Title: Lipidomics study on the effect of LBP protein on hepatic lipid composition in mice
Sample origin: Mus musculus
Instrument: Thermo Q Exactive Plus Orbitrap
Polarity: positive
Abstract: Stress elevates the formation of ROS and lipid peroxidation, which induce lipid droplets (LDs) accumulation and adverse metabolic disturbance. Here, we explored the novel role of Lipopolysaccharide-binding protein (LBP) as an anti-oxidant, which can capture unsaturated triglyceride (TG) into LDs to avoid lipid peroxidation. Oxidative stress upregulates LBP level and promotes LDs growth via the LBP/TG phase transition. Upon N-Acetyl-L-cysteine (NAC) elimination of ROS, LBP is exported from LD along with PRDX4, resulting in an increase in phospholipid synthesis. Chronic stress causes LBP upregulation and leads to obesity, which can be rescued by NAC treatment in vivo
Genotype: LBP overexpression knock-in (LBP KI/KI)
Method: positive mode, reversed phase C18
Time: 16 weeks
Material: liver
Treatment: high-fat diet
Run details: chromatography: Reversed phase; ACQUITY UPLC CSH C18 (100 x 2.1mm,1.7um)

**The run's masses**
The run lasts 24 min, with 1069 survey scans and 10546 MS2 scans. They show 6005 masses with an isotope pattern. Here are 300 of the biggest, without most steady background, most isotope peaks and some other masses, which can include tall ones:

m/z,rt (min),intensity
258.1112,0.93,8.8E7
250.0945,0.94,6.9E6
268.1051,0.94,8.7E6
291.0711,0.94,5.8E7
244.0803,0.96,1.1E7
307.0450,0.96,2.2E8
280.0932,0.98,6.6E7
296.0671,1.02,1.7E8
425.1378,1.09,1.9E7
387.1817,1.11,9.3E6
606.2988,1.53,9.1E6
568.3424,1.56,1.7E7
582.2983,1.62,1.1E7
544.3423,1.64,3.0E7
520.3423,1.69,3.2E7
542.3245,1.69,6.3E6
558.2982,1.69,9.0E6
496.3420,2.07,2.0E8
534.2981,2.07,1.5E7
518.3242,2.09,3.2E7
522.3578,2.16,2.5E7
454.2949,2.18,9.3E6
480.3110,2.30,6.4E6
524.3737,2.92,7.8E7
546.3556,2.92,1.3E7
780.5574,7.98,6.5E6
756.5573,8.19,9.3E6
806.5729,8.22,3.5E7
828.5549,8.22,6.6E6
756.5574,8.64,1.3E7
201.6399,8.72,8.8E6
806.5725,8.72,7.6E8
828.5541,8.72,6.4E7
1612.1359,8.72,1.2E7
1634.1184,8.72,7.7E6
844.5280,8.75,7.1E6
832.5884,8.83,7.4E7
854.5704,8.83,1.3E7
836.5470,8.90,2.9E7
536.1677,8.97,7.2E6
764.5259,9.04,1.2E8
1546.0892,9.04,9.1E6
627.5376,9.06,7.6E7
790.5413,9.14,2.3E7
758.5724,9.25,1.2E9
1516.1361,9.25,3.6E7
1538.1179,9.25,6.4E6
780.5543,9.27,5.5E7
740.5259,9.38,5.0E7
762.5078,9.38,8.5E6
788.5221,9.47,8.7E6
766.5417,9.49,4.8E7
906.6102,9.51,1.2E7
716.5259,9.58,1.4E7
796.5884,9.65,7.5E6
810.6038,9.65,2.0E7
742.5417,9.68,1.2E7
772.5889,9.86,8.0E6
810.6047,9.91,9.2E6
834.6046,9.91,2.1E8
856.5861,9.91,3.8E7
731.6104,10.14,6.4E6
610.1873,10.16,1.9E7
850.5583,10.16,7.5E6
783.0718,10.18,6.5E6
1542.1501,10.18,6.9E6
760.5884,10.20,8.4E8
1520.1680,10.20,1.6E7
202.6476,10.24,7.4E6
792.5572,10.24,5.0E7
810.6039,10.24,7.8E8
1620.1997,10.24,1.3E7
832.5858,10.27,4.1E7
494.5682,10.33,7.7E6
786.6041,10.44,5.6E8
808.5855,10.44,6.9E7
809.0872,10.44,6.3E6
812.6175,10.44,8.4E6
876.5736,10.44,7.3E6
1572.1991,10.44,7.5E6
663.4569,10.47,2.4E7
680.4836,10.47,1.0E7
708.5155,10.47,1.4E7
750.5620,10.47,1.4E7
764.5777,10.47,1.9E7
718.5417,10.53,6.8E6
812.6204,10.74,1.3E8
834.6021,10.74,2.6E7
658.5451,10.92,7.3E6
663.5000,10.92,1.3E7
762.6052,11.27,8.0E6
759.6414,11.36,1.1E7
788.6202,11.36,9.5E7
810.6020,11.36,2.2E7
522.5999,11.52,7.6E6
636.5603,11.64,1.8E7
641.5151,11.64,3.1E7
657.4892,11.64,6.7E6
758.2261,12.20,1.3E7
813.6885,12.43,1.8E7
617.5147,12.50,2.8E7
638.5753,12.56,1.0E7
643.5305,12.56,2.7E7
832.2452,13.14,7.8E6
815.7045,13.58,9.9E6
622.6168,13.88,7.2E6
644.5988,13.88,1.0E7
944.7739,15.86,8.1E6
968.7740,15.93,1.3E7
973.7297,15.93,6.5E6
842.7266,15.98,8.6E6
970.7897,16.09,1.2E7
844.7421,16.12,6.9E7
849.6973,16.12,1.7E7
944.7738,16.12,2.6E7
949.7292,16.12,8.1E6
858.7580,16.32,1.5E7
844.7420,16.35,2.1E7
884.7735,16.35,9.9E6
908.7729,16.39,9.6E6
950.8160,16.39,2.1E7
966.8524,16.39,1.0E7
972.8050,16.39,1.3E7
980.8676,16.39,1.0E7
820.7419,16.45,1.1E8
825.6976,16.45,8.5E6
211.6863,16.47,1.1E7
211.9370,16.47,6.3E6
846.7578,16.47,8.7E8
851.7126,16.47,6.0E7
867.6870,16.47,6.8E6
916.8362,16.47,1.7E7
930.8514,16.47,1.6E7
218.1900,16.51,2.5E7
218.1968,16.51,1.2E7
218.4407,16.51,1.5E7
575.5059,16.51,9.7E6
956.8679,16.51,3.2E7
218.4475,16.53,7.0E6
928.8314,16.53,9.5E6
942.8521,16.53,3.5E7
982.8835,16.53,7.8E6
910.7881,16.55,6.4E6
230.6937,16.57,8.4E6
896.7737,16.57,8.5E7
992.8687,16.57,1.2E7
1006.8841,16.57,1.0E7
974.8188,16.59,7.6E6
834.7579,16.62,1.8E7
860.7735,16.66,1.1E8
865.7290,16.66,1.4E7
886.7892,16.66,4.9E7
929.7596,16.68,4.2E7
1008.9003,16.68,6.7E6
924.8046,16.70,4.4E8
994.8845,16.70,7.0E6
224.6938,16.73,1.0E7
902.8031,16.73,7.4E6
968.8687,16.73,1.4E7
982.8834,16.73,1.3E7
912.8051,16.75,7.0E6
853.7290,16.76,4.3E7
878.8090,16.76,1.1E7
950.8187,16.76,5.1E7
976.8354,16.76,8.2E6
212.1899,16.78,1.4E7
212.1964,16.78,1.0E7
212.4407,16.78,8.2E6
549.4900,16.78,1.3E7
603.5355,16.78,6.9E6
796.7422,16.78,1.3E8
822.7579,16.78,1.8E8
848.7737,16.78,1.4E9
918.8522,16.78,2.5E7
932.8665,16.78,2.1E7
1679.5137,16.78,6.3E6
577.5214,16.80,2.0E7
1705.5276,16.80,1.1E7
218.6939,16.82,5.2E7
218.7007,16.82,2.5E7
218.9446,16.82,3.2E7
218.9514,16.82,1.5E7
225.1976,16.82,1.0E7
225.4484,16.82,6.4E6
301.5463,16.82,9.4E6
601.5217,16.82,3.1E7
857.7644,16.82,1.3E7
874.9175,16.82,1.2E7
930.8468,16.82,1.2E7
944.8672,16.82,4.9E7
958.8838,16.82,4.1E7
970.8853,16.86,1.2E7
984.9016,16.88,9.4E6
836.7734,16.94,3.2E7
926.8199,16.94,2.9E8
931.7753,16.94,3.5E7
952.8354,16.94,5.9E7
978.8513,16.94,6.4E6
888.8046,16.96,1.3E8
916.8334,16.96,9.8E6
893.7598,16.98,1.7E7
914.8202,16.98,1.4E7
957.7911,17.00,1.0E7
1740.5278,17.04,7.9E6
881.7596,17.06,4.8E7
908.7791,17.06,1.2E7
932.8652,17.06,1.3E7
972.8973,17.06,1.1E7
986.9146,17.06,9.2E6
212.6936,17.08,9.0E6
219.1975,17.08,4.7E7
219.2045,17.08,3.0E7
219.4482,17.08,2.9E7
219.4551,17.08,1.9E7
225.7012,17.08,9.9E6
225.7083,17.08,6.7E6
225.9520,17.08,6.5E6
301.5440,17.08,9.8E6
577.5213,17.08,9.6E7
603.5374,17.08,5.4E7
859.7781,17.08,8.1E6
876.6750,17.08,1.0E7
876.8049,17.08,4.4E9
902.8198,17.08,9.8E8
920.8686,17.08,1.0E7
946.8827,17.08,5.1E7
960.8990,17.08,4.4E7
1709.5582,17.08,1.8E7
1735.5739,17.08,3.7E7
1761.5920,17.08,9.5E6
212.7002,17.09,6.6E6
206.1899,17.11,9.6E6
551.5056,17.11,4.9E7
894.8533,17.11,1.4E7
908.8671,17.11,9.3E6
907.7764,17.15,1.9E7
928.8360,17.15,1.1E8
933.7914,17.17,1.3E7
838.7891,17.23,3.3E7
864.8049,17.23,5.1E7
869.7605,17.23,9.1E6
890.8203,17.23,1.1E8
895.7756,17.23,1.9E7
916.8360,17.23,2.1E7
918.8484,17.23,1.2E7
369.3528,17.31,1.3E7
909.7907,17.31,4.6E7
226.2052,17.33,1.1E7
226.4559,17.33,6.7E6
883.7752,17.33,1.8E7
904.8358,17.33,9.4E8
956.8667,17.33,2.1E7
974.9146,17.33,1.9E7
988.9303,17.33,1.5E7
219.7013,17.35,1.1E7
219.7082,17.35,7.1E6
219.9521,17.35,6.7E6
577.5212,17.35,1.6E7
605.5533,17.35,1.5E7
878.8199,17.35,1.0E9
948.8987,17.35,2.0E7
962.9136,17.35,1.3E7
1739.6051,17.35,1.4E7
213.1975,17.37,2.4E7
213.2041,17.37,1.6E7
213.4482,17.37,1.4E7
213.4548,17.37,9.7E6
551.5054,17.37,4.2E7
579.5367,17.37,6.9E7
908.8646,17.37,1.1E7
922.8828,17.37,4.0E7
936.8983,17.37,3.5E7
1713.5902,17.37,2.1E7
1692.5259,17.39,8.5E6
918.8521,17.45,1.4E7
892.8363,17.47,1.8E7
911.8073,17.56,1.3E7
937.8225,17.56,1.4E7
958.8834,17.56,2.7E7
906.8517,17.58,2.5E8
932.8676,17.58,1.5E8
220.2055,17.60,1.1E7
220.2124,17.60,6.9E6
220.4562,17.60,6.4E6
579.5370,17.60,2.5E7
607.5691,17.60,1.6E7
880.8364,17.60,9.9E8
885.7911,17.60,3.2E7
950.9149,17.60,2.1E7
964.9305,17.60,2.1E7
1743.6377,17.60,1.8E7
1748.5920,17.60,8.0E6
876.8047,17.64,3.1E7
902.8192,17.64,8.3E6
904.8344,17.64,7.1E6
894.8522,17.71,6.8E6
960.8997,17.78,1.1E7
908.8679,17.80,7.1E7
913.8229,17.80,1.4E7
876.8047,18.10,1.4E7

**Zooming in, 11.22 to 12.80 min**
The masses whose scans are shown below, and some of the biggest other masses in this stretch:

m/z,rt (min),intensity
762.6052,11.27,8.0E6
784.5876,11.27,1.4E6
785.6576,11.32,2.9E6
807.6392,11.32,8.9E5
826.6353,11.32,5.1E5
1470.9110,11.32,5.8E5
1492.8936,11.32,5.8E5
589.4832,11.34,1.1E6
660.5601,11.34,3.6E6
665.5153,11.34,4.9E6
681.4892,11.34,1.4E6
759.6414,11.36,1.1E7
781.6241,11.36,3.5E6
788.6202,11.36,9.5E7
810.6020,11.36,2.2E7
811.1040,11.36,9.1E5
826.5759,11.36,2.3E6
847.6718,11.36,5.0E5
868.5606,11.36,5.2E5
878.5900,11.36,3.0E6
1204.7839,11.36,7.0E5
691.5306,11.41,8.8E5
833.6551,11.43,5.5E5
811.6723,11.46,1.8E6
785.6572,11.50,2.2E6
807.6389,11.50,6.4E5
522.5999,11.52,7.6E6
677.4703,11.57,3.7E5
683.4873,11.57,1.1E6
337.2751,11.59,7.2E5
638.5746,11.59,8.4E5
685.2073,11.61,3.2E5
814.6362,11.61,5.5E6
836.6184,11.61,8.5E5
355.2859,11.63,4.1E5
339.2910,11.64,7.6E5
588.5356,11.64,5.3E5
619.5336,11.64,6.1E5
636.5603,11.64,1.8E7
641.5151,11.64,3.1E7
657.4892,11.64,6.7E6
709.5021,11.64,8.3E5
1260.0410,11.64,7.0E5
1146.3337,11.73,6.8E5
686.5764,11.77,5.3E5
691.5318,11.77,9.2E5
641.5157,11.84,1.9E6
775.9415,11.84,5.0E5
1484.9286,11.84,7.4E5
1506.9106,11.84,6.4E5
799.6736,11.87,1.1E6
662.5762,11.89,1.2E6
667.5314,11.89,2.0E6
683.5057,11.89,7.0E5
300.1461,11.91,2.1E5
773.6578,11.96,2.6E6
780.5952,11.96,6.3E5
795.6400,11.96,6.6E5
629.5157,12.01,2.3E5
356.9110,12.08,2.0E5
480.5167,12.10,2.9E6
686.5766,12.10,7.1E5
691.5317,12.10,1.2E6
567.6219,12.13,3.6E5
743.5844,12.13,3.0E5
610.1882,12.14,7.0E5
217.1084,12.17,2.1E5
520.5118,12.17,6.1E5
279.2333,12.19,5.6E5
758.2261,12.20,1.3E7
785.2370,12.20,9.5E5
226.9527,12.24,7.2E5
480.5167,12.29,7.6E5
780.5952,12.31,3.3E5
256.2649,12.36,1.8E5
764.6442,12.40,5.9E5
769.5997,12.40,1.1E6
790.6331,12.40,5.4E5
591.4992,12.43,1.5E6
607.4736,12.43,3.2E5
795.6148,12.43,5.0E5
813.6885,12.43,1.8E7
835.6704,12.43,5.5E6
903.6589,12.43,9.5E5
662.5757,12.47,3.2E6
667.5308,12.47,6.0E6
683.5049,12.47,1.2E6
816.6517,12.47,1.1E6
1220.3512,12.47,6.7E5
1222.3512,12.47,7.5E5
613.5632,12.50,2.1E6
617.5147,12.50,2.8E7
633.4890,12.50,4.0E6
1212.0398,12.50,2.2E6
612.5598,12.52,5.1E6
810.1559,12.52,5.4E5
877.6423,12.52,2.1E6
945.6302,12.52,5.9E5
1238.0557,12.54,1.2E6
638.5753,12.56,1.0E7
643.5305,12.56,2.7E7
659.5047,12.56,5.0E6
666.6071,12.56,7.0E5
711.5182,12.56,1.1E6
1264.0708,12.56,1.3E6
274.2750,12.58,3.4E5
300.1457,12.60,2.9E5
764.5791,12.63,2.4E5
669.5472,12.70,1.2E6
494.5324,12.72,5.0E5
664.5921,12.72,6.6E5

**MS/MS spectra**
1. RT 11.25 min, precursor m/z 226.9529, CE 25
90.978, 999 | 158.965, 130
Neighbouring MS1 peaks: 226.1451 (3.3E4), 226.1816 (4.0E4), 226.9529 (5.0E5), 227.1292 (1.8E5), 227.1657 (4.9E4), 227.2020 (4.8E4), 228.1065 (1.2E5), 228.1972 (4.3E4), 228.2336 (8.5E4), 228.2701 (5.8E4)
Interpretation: Reads as salt cluster ion. Estimated probability 0.97.

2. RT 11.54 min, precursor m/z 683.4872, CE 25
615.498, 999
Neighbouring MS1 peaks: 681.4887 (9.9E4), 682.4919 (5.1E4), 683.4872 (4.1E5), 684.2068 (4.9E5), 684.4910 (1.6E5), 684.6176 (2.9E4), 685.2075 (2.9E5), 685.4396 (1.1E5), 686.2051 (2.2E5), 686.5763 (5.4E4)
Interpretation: Candidate ion formulas, none certain: C37H67N2O9+, score 0.48.

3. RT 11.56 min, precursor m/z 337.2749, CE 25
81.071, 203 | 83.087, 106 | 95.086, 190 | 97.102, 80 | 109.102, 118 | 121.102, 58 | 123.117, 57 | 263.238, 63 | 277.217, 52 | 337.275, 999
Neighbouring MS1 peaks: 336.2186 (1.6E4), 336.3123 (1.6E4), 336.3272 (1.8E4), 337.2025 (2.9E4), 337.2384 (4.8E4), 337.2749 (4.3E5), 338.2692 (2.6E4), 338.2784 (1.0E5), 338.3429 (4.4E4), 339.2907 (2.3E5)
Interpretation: C21H37O3+; most likely C21H38O4 as [M+H-H2O]+. No structure assigned. Estimated probability 0.86.
Peak formulas, by exact mass: 337.275 = C21H37O3+ precursor; 123.117 = C9H15+; 121.102 = C9H13+; 109.102 = C8H13+; 97.102 = C7H13+; 95.086 = C7H11+; 83.087 = C6H11+; 81.071 = C6H9+

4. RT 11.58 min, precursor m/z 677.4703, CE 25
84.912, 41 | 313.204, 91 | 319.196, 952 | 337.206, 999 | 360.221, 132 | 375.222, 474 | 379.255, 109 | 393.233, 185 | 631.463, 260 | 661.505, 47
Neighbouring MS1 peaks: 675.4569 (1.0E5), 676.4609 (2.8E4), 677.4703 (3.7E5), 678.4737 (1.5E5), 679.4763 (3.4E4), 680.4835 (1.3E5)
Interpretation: Candidate ion formulas, none certain: C38H66N2O6P+, score 0.14.

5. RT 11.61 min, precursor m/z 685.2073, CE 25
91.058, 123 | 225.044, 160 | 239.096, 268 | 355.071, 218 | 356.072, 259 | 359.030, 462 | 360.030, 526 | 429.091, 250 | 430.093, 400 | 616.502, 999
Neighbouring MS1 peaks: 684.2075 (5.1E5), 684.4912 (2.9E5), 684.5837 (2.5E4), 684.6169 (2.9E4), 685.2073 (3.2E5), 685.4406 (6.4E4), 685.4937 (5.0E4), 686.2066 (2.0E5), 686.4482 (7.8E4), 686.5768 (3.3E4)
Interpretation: Reads as siloxane background ion. Estimated probability 0.95.

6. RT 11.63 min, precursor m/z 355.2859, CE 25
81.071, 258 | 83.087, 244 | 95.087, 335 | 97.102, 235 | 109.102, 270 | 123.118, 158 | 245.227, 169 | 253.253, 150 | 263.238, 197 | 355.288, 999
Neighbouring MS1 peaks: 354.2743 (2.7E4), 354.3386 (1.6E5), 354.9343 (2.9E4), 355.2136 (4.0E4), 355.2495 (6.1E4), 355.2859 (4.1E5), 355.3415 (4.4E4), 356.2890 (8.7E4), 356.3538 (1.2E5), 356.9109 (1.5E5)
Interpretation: Composition C21H39O4+; not identified further. This scan alone may not settle the call. Estimated probability 0.97.
Peak formulas, by exact mass: 355.288 = C21H39O4+ precursor; 263.238 = C18H31O+ loss of C3H8O3; 123.118 = C9H15+; 109.102 = C8H13+; 97.102 = C7H13+; 95.087 = C7H11+; 83.087 = C6H11+; 81.071 = C6H9+

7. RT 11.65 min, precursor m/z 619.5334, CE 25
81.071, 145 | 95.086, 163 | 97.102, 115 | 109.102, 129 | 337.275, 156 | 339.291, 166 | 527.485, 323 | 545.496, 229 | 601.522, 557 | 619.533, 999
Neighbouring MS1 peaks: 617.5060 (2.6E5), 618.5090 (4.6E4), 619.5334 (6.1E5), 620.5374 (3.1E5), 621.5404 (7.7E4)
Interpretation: C39H71O5+; most likely C39H70O5 as [M+H]+. No structure assigned. Estimated probability 0.88.
Peak formulas, by exact mass: 619.533 = C39H71O5+ precursor; 601.522 = C39H69O4+ loss of H2O; 545.496 = C36H65O3+ loss of C3H6O2; 527.485 = C36H63O2+ loss of C3H8O3; 337.275 = C21H37O3+; 109.102 = C8H13+; 97.102 = C7H13+; 95.086 = C7H11+; 81.071 = C6H9+

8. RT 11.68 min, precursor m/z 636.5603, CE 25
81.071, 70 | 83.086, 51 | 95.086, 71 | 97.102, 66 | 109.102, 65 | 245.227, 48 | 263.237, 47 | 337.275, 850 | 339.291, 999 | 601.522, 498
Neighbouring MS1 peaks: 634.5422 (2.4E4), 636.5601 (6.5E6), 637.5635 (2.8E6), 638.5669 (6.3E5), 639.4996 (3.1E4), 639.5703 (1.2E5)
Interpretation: Elutes with scan 7, and the two masses fit one molecule, C39H70O5, as [M+H]+ there and [M+NH4]+ here. Lipid: DG 18:1_18:2 (C39H70O5, [M+NH4]+). Chain lengths come from the fragments; sn-positions and double-bond positions are open.
Peak formulas, by exact mass: 601.522 = C39H69O4+ loss of H2O + NH3; 337.275 = C21H37O3+; 109.102 = C8H13+; 97.102 = C7H13+; 95.086 = C7H11+; 83.086 = C6H11+; 81.071 = C6H9+

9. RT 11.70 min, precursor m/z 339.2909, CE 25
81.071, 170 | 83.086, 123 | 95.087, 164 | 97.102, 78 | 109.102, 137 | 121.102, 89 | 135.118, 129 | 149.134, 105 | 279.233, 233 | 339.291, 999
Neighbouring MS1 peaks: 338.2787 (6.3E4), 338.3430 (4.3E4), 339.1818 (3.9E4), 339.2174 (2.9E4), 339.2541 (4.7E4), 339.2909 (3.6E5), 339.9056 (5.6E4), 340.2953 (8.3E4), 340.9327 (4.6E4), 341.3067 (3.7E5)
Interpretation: Composition C21H39O3+; not identified further. Possibly formed in the source. Estimated probability 1.00.
Peak formulas, by exact mass: 339.291 = C21H39O3+ precursor; 149.134 = C11H17+ loss of C10H22O3; 135.118 = C10H15+; 121.102 = C9H13+; 109.102 = C8H13+; 97.102 = C7H13+; 95.087 = C7H11+; 83.086 = C6H11+; 81.071 = C6H9+

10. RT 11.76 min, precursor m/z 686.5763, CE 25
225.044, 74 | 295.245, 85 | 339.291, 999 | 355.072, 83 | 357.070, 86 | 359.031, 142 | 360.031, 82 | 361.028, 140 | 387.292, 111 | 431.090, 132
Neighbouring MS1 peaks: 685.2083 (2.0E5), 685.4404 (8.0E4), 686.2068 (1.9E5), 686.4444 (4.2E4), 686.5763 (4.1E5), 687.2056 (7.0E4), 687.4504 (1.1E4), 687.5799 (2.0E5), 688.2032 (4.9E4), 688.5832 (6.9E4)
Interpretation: C43H76NO5+; most likely C43H72O5 as [M+NH4]+. No structure assigned. Estimated probability 0.93.
Peak formulas, by exact mass: 387.292 = C25H39O3+; 339.291 = C21H39O3+; 295.245 = C22H31+

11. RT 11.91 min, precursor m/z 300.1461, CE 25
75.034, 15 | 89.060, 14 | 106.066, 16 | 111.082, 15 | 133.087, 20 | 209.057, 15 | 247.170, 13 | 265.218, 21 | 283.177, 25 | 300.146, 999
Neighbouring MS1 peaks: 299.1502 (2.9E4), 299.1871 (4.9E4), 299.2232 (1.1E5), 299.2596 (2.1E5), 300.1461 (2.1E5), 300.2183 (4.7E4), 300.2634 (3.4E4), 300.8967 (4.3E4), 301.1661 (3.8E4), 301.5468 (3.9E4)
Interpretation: Tentative composition C14H22NO6+. This spectrum alone may not be enough to confirm it.

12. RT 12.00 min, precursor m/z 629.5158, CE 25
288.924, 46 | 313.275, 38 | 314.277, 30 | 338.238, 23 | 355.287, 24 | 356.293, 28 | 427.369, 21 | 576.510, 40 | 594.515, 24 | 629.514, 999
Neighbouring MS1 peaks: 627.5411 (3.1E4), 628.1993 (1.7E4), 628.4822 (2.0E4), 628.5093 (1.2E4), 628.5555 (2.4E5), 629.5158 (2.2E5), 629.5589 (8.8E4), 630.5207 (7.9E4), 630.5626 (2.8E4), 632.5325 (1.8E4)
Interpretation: Tentative composition C38H70NaO5+. This scan alone may not settle the call.

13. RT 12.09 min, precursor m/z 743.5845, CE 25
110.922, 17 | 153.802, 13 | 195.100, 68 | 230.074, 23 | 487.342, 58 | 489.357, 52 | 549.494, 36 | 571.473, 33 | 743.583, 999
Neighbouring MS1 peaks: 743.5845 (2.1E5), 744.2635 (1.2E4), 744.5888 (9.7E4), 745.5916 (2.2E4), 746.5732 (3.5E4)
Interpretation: Composition C44H80NaO7+; not identified further. Estimated probability 0.96.
Peak formulas, by exact mass: 743.583 = C44H80NaO7+ precursor; 571.473 = C35H64NaO4+ loss of C9H16O3; 549.494 = C35H65O4+ loss of C9H15NaO3; 489.357 = C28H50NaO5+; 487.342 = C28H48NaO5+

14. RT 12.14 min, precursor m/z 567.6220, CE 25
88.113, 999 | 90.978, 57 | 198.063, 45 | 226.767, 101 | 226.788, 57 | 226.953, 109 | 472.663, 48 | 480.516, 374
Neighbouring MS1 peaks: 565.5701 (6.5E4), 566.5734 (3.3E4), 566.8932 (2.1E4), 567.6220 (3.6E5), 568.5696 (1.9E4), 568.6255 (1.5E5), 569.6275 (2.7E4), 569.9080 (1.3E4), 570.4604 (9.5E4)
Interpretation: Candidate ion formulas, none certain: C37H79N2O+, score 0.54. If right, neutral C37H78N2O, [M+H]+. Under C37H79N2O+: assigned product ions: 480.516 C32H66NO+, 88.113 C5H14N+.

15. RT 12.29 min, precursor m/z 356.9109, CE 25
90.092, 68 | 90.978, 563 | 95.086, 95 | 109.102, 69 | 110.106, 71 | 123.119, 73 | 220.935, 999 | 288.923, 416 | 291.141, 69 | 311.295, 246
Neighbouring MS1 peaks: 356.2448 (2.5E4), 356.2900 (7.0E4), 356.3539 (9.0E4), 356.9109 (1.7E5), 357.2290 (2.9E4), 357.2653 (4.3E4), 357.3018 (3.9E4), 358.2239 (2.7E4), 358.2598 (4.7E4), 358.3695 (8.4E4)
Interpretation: Low-mass fragments fit 109.102 C8H13+, 95.086 C7H11+, 90.092 C4H12NO+.

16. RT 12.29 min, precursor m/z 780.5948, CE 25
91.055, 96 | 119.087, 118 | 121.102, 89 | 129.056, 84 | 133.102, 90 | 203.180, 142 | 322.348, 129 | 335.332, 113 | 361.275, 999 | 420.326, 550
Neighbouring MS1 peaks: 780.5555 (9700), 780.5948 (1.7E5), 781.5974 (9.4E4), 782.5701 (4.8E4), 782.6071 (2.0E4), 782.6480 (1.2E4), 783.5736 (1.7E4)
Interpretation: Composition C45H83NO7P+; not identified further.

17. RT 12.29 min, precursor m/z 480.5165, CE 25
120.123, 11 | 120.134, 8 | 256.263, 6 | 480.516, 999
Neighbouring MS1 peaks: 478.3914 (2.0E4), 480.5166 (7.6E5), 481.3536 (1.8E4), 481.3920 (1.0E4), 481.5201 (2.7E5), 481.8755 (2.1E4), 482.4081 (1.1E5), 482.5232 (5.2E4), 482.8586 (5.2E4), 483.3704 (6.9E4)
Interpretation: Composition C32H66NO+; not identified further. This scan alone may not settle the call.

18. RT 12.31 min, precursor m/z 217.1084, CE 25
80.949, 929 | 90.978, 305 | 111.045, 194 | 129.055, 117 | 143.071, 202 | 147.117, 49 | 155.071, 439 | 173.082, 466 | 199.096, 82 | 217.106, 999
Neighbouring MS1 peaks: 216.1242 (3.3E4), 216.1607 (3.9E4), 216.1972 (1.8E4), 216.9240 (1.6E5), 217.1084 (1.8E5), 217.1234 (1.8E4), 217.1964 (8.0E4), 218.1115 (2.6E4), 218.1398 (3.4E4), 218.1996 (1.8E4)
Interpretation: Low-mass fragments fit 129.055 C6H9O3+, 111.045 C6H7O2+. The spectrum may be mixed.

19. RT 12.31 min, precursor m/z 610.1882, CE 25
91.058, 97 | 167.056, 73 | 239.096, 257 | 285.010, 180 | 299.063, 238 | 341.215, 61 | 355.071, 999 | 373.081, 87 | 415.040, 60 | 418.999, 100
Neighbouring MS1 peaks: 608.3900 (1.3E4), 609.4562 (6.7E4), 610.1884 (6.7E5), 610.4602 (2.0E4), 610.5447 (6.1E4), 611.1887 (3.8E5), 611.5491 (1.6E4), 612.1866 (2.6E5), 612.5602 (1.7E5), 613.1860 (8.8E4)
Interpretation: Reads as siloxane background ion. Estimated probability 0.95.

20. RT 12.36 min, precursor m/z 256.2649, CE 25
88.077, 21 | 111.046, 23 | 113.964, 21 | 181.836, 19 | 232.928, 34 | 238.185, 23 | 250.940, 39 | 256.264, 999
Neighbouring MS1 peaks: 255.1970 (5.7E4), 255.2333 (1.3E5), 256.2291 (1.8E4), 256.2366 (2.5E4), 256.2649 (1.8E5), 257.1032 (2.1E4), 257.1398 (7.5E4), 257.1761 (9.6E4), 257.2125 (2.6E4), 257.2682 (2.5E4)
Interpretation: Reads as inorganic or metal-containing ion. Estimated probability 0.80.

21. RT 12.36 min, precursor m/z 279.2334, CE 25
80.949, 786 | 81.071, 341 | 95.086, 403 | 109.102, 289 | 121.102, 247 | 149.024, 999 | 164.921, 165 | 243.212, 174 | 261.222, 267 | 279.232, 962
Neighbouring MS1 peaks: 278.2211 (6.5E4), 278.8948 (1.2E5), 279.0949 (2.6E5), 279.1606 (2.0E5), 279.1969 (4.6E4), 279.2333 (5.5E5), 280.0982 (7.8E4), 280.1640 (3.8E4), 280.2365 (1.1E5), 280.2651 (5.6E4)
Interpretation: Composition C18H31O2+; not identified further. The spectrum may be mixed.

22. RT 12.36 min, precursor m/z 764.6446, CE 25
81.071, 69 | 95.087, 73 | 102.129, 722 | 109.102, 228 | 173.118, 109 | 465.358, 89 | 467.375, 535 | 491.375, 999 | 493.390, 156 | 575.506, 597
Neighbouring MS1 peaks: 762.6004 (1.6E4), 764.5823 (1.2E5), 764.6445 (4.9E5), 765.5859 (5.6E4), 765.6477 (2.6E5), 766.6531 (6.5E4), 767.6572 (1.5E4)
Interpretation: Tentative composition C46H86NO7+. Estimated probability 0.54.
Peak formulas, by exact mass: 575.506 = C37H67O4+ loss of C9H19NO3; 467.375 = C28H51O5+; 173.118 = C9H17O3+; 109.102 = C8H13+; 95.087 = C7H11+; 81.071 = C6H9+

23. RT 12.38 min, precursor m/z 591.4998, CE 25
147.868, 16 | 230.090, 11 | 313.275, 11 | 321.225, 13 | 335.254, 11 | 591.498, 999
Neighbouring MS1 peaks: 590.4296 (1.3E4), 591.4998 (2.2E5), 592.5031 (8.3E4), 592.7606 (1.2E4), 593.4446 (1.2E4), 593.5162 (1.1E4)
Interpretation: Composition C35H68NaO5+; not identified further. This scan alone may not settle the call.

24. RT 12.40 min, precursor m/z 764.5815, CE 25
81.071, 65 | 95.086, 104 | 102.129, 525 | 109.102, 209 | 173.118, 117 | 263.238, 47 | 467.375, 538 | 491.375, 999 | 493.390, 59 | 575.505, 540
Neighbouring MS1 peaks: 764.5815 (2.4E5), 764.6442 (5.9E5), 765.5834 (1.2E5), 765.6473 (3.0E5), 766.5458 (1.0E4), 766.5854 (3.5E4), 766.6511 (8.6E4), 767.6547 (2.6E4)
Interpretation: Low-mass fragments fit 109.102 C8H13+, 102.129 C6H16N+, 95.086 C7H11+, 81.071 C6H9+. The spectrum may be mixed.

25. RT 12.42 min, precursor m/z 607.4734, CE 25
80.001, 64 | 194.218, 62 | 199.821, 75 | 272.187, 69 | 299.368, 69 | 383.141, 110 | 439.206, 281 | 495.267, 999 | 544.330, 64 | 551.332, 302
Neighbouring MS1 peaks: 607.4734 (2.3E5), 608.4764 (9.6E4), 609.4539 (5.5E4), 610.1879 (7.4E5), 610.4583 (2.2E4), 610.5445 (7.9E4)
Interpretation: Composition C35H68KO5+; not identified further. This ion alone may not settle the call. Some main peaks are unassigned, so the spectrum may be mixed.

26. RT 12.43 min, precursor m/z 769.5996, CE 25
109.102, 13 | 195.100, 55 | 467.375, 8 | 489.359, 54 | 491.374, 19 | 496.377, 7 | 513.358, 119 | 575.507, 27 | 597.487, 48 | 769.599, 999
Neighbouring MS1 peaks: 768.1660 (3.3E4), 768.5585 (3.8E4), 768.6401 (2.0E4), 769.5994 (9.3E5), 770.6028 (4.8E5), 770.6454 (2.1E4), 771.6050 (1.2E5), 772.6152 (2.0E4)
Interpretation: Tentative composition C46H82NaO7+.
Peak formulas, by exact mass: 769.599 = C46H82NaO7+ precursor; 513.358 = C30H50NaO5+; 491.374 = C28H52NaO5+; 489.359 = C28H50NaO5+; 195.100 = C9H16NaO3+; 109.102 = C8H13+

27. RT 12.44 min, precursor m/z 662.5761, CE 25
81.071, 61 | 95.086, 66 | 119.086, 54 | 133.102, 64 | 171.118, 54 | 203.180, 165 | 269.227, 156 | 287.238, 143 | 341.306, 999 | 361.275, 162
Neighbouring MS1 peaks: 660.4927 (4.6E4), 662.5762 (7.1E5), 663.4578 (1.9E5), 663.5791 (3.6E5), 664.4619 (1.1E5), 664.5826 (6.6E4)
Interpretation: [M+NH4]+ of DG 18:0_20:4, C41H72O5 (rule-based lipid annotation).
Peak formulas, by exact mass: 287.238 = C20H31O+; 203.180 = C15H23+; 171.118 = C13H15+; 133.102 = C10H13+; 119.086 = C9H11+; 95.086 = C7H11+; 81.071 = C6H9+

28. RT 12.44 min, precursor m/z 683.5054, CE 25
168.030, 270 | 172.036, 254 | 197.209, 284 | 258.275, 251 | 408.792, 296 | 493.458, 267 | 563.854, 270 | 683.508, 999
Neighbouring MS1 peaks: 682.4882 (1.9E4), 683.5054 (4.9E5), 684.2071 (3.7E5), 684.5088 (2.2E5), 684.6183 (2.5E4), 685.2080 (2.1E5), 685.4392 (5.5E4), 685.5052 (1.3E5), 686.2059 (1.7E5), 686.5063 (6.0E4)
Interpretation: Elutes with scan 27, and the two masses fit one molecule, C41H72O5, as [M+NH4]+ there and [M+K]+ here. So this ion is probably C41H72KO5+.

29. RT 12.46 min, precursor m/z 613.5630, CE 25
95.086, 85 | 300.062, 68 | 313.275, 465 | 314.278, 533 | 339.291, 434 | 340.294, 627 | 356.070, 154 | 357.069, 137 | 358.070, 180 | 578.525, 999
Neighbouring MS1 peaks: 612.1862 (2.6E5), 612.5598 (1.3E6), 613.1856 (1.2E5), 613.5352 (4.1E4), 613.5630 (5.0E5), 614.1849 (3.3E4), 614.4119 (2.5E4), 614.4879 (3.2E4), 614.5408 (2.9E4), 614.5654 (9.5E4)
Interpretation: Composition C37H74NO5+; not identified further. The selected precursor is its M+1 isotope peak.

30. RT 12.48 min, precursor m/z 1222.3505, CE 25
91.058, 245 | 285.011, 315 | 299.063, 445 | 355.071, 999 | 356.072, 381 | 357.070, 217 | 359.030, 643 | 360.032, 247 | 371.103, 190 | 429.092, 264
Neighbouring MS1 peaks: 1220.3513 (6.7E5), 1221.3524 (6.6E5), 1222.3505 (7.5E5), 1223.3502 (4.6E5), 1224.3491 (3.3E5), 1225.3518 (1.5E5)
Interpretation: Reads as siloxane background ion. Estimated probability 0.95.

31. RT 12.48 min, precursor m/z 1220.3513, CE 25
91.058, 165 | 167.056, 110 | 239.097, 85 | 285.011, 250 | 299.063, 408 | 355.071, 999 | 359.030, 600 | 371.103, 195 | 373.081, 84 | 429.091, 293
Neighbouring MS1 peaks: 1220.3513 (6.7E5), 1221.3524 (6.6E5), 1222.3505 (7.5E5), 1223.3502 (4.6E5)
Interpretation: Reads as siloxane background ion. Estimated probability 0.95.

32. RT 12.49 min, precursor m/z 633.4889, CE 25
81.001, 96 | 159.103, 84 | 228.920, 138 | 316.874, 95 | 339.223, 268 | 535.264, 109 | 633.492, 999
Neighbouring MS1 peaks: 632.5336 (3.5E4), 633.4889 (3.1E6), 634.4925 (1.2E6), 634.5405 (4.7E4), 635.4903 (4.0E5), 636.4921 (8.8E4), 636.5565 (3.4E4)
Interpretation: Composition C37H70KO5+; not identified further. This ion alone may not settle the call.

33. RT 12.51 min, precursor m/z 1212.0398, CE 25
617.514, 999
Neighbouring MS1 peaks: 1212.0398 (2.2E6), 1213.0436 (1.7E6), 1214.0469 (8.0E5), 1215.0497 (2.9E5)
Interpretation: Comes out with scan 32, and the two masses fit one molecule, C37H70O5, as [M+K]+ there and [2M+Na]+ here. The ion is then C74H140NaO10+.

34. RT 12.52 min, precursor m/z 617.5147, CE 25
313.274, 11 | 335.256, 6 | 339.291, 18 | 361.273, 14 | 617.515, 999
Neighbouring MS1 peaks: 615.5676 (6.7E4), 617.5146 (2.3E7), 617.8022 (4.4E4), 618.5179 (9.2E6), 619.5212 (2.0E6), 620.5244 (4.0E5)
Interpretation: Elutes with scan 32, and the two masses fit one molecule, C37H70O5, as [M+K]+ there and [M+Na]+ here. That would make the ion C37H70NaO5+.

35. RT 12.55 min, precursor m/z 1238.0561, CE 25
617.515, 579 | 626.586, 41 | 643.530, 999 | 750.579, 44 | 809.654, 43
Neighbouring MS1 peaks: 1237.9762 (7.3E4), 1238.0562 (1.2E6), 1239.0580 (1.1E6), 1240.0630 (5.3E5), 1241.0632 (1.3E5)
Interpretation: Tentative composition C78H141O10+. This ion alone may not settle the call. Some main peaks are unassigned, so the spectrum may be mixed.

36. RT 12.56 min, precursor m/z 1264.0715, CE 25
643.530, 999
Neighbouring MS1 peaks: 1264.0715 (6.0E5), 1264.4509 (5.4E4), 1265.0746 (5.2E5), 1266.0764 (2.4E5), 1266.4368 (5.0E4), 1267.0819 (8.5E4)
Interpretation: Composition C78H144NaO10+; not identified further. This ion alone may not settle the call. Some main peaks are unassigned, so the spectrum may be mixed.

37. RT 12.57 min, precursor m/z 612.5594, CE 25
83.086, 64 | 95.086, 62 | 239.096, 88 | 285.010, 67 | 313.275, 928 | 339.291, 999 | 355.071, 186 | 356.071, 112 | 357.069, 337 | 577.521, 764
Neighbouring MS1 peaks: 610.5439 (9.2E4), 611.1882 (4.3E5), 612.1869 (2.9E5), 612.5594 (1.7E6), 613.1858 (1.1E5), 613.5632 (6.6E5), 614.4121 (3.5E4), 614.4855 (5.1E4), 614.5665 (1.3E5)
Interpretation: Elutes with scan 32, and the two masses fit one molecule, C37H70O5, as [M+K]+ there and [M+NH4]+ here. Lipid: DG 16:0_18:1 (C37H70O5, [M+NH4]+).
Peak formulas, by exact mass: 95.086 = C7H11+; 83.086 = C6H11+

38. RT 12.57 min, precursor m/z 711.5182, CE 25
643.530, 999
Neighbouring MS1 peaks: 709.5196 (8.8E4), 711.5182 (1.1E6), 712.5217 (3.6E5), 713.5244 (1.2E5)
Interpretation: Candidate ion formulas, none certain: C39H71N2O9+, score 0.57.

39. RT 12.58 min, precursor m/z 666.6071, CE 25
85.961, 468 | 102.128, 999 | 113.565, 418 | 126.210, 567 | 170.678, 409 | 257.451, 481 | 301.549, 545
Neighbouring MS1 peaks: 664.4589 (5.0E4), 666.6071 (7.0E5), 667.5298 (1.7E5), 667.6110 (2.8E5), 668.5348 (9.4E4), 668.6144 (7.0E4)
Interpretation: Tentative composition C41H80NO5+. This scan alone may not settle the call. Some main peaks are unassigned, so the spectrum may be mixed.

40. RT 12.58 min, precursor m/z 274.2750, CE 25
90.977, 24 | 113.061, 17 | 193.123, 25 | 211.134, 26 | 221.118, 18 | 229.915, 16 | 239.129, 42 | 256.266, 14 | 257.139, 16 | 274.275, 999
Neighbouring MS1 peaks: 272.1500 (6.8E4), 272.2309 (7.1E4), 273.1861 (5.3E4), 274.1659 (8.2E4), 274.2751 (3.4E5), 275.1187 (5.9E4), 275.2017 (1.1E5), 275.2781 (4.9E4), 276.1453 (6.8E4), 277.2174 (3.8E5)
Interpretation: Tentative composition C16H36NO2+.

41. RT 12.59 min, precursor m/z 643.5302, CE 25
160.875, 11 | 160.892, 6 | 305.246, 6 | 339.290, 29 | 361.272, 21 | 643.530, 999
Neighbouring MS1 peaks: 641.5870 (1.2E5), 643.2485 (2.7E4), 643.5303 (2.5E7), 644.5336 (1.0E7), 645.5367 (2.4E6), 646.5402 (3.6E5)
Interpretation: Composition C39H72NaO5+; not identified further. This scan alone may not settle the call.

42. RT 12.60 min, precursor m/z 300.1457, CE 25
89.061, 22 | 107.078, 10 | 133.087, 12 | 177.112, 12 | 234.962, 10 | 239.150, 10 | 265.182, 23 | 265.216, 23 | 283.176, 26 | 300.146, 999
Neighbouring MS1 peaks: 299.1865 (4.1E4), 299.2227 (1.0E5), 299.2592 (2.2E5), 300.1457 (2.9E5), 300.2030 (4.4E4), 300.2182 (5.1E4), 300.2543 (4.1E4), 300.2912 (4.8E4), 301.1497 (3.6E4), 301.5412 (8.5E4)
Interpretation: Tentative composition C14H22NO6+. This spectrum alone may not be enough to confirm it.

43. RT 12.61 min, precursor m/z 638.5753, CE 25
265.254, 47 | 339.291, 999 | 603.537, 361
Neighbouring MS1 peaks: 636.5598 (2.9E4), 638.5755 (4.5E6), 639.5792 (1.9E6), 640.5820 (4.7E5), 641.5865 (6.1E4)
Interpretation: Elutes with scan 41, and the two masses fit one molecule, C39H72O5, as [M+Na]+ there and [M+NH4]+ here. Level 3: DG 18:1_18:1 | C39H72O5 | [M+NH4]+. Double-bond positions are not determined.
Peak formulas, by exact mass: 265.254 = C18H33O+

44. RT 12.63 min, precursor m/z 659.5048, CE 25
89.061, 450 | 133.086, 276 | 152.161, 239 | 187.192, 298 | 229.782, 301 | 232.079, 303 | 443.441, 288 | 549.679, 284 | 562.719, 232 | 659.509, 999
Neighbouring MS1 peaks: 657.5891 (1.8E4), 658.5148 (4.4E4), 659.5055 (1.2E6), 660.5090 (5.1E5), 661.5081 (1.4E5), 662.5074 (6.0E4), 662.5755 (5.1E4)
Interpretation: Appears at about the same time as scan 43, and together they fit one molecule, C39H72O5, as [M+NH4]+ there and [M+K]+ here. The ion is then C39H72KO5+.

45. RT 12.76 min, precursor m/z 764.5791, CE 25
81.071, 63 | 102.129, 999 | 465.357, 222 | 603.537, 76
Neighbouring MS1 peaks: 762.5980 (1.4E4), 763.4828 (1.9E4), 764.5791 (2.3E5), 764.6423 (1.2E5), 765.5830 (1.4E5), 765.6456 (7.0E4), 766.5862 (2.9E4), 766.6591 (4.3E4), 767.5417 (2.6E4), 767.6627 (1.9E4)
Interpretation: Low-mass fragments fit 102.129 C6H16N+, 81.071 C6H9+.

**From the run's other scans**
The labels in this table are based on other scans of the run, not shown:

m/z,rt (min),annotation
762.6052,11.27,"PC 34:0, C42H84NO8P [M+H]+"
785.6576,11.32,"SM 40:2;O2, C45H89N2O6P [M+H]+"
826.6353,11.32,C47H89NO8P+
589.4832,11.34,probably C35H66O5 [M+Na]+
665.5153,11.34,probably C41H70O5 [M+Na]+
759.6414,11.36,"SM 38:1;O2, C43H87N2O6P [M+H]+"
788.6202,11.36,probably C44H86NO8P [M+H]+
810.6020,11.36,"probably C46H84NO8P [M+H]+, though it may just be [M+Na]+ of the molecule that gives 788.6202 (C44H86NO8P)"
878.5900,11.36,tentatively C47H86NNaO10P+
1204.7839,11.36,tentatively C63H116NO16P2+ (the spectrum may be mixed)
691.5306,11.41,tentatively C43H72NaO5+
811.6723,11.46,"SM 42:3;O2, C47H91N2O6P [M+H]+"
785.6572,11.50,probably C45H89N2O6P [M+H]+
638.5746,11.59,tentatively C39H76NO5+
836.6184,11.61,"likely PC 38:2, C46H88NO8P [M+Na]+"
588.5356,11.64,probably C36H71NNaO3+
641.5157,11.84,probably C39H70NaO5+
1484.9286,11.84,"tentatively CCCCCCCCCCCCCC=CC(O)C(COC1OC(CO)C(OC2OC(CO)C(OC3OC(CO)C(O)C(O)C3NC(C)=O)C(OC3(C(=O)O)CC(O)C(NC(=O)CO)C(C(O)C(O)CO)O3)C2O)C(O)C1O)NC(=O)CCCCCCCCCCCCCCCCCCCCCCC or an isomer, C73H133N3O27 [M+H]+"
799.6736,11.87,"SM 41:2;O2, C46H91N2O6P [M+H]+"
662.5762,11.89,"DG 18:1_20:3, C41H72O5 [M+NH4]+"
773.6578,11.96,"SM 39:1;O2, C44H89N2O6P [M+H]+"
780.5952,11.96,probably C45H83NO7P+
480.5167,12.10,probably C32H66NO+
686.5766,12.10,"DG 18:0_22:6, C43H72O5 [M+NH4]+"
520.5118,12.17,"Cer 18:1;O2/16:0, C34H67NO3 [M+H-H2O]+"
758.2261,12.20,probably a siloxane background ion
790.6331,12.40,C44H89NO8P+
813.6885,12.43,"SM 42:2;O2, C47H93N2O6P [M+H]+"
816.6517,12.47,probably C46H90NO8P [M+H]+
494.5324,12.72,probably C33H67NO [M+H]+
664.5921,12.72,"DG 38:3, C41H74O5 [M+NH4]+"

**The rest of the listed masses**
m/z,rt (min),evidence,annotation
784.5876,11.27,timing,probably [M+Na]+ of the molecule that gives 762.6052 (PC 34:0)
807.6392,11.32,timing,probably [M+Na]+ of the molecule that gives 785.6576 (SM 40:2;O2)
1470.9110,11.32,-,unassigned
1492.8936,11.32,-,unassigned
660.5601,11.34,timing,probably [M+NH4]+ of the molecule that gives 665.5153 (C41H70O5)
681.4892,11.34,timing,probably [M+K]+ of the molecule that gives 665.5153 (C41H70O5)
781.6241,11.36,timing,probably [M+Na]+ of the molecule that gives 759.6414 (SM 38:1;O2)
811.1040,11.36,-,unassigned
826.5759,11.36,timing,probably [M+K]+ of the molecule that gives 788.6202 (C44H86NO8P)
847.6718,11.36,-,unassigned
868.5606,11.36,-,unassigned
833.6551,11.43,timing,probably [M+Na]+ of the molecule that gives 811.6723 (SM 42:3;O2)
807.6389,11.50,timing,probably [M+Na]+ of the molecule that gives 785.6572 (C45H89N2O6P)
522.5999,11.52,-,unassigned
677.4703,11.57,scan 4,unassigned
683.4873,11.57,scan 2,unassigned
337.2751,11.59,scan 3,probably C21H38O4 [M+H-H2O]+
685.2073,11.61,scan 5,probably a siloxane background ion
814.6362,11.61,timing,probably [M+H]+ of the molecule that gives 836.6184 (likely PC 38:2)
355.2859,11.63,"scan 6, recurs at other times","probably C21H39O4+ (perhaps background, or a peak's tail)"
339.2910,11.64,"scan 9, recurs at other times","C21H39O3+ (perhaps background, or a peak's tail)"
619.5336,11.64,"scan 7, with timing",probably [M+H]+ of the molecule that gives 636.5603 (DG 18:1_18:2)
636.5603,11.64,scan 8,"DG 18:1_18:2, C39H70O5 [M+NH4]+"
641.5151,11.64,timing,probably [M+Na]+ of the molecule that gives 636.5603 (DG 18:1_18:2)
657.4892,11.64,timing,probably [M+K]+ of the molecule that gives 636.5603 (DG 18:1_18:2)
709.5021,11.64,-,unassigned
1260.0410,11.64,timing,probably [2M+Na]+ of the molecule that gives 636.5603 (DG 18:1_18:2)
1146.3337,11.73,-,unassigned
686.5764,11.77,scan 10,probably C43H72O5 [M+NH4]+
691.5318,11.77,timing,probably [M+Na]+ of the molecule that gives 686.5764 (C43H72O5)
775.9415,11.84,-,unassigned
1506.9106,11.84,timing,probably [M+Na]+ of the molecule that gives 1484.9286 (C73H133N3O27)
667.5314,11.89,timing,probably [M+Na]+ of the molecule that gives 662.5762 (DG 18:1_20:3)
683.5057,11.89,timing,probably [M+K]+ of the molecule that gives 662.5762 (DG 18:1_20:3)
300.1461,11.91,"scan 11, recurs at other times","tentatively C14H22NO6+ (perhaps background, or a peak's tail)"
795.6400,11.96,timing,probably [M+Na]+ of the molecule that gives 773.6578 (SM 39:1;O2)
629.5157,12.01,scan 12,tentatively C38H70NaO5+
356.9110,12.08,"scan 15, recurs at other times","unassigned (perhaps background, or a peak's tail)"
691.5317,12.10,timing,probably [M+Na]+ of the molecule that gives 686.5766 (DG 18:0_22:6)
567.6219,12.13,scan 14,unassigned
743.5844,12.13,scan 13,C44H80NaO7+
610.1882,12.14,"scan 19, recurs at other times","probably a siloxane background ion (perhaps background, or a peak's tail)"
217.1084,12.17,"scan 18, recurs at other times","unassigned (perhaps background, or a peak's tail)"
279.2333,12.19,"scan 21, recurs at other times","probably C18H31O2+ (the spectrum may be mixed) (perhaps background, or a peak's tail)"
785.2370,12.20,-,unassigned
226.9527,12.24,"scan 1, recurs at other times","probably a salt cluster ion (perhaps background, or a peak's tail)"
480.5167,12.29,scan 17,probably C32H66NO+
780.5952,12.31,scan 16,probably C45H83NO7P+
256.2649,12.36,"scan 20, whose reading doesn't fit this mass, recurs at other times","unassigned (perhaps background, or a peak's tail)"
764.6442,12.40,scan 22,tentatively C46H86NO7+
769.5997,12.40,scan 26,tentatively C46H82NaO7+
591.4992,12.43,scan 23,probably C35H68NaO5+
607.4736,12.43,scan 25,probably C35H68KO5+ (the spectrum may be mixed)
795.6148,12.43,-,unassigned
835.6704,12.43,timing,probably [M+Na]+ of the molecule that gives 813.6885 (SM 42:2;O2)
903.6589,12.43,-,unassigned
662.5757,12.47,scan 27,"DG 18:0_20:4, C41H72O5 [M+NH4]+"
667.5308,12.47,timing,probably [M+Na]+ of the molecule that gives 662.5757 (DG 18:0_20:4)
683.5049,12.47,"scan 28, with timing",probably [M+K]+ of the molecule that gives 662.5757 (DG 18:0_20:4)
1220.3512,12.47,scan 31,probably a siloxane background ion
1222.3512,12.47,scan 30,probably a siloxane background ion
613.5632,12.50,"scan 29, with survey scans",probably an isotope peak of 612.5598
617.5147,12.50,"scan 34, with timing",probably [M+Na]+ of the molecule that gives 612.5598 (DG 16:0_18:1)
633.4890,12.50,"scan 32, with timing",probably [M+K]+ of the molecule that gives 612.5598 (DG 16:0_18:1)
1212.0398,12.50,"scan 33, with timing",probably [2M+Na]+ of the molecule that gives 612.5598 (DG 16:0_18:1)
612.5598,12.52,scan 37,"DG 16:0_18:1, C37H70O5 [M+NH4]+"
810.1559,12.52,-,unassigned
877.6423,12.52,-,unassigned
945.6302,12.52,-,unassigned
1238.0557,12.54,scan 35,tentatively C78H141O10+ (the spectrum may be mixed)
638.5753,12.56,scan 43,"DG 18:1_18:1, C39H72O5 [M+NH4]+"
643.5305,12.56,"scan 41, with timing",probably [M+Na]+ of the molecule that gives 638.5753 (DG 18:1_18:1)
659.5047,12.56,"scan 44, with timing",probably [M+K]+ of the molecule that gives 638.5753 (DG 18:1_18:1)
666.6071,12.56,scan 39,tentatively C41H80NO5+ (the spectrum may be mixed)
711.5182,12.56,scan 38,unassigned
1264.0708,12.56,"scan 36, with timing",probably [2M+Na]+ of the molecule that gives 638.5753 (DG 18:1_18:1)
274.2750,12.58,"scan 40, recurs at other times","tentatively C16H36NO2+ (perhaps background, or a peak's tail)"
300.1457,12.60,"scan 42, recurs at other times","tentatively C14H22NO6+ (perhaps background, or a peak's tail)"
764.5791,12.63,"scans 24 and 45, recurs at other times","unassigned (perhaps background, or a peak's tail)"
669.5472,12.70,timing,probably [M+Na]+ of the molecule that gives 664.5921 (DG 38:3)

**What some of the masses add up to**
- At 11.27 min, 2 masses probably come from one molecule, PC 34:0 (C42H84NO8P): 762.6052 [M+H]+ and 784.5876 [M+Na]+.
- At 11.32 min, 2 masses probably come from one molecule, SM 40:2;O2 (C45H89N2O6P): 785.6576 [M+H]+ and 807.6392 [M+Na]+.
- At 11.34 min, 3 masses probably come from one molecule, C41H70O5: 665.5153 [M+Na]+, 660.5601 [M+NH4]+ and 681.4892 [M+K]+.
- At 11.36 min, 2 masses probably come from one molecule, SM 38:1;O2 (C43H87N2O6P): 759.6414 [M+H]+ and 781.6241 [M+Na]+.
- At 11.36 min, 2 masses probably come from one molecule, C44H86NO8P: 788.6202 [M+H]+ and 826.5759 [M+K]+.
- At 11.46 min, 2 masses probably come from one molecule, SM 42:3;O2 (C47H91N2O6P): 811.6723 [M+H]+ and 833.6551 [M+Na]+.
- At 11.50 min, 2 masses probably come from one molecule, C45H89N2O6P: 785.6572 [M+H]+ and 807.6389 [M+Na]+.
- At 11.61 min, 2 masses probably come from one molecule, likely PC 38:2 (C46H88NO8P): 836.6184 [M+Na]+ and 814.6362 [M+H]+.
- At 11.64 min, 5 masses probably come from one molecule, DG 18:1_18:2 (C39H70O5): 636.5603 [M+NH4]+, 619.5336 [M+H]+, 641.5151 [M+Na]+, 657.4892 [M+K]+ and 1260.0410 [2M+Na]+.
- At 11.77 min, 2 masses probably come from one molecule, C43H72O5: 686.5764 [M+NH4]+ and 691.5318 [M+Na]+.
- At 11.84 min, 2 masses probably come from one molecule, tentatively CCCCCCCCCCCCCC=CC(O)C(COC1OC(CO)C(OC2OC(CO)C(OC3OC(CO)C(O)C(O)C3NC(C)=O)C(OC3(C(=O)O)CC(O)C(NC(=O)CO)C(C(O)C(O)CO)O3)C2O)C(O)C1O)NC(=O)CCCCCCCCCCCCCCCCCCCCCCC or an isomer (C73H133N3O27): 1484.9286 [M+H]+ and 1506.9106 [M+Na]+.
- At 11.89 min, 3 masses probably come from one molecule, DG 18:1_20:3 (C41H72O5): 662.5762 [M+NH4]+, 667.5314 [M+Na]+ and 683.5057 [M+K]+.
- At 11.96 min, 2 masses probably come from one molecule, SM 39:1;O2 (C44H89N2O6P): 773.6578 [M+H]+ and 795.6400 [M+Na]+.
- At 12.10 min, 2 masses probably come from one molecule, DG 18:0_22:6 (C43H72O5): 686.5766 [M+NH4]+ and 691.5317 [M+Na]+.
- At 12.43 min, 2 masses probably come from one molecule, SM 42:2;O2 (C47H93N2O6P): 813.6885 [M+H]+ and 835.6704 [M+Na]+.
- At 12.47 min, 3 masses probably come from one molecule, DG 18:0_20:4 (C41H72O5): 662.5757 [M+NH4]+, 667.5308 [M+Na]+ and 683.5049 [M+K]+.
- At 12.52 min, 4 masses probably come from one molecule, DG 16:0_18:1 (C37H70O5): 612.5598 [M+NH4]+, 617.5147 [M+Na]+, 633.4890 [M+K]+ and 1212.0398 [2M+Na]+.
- At 12.56 min, 4 masses probably come from one molecule, DG 18:1_18:1 (C39H72O5): 638.5753 [M+NH4]+, 643.5305 [M+Na]+, 659.5047 [M+K]+ and 1264.0708 [2M+Na]+.
- At 12.72 min, 2 masses probably come from one molecule, DG 38:3 (C41H74O5): 664.5921 [M+NH4]+ and 669.5472 [M+Na]+.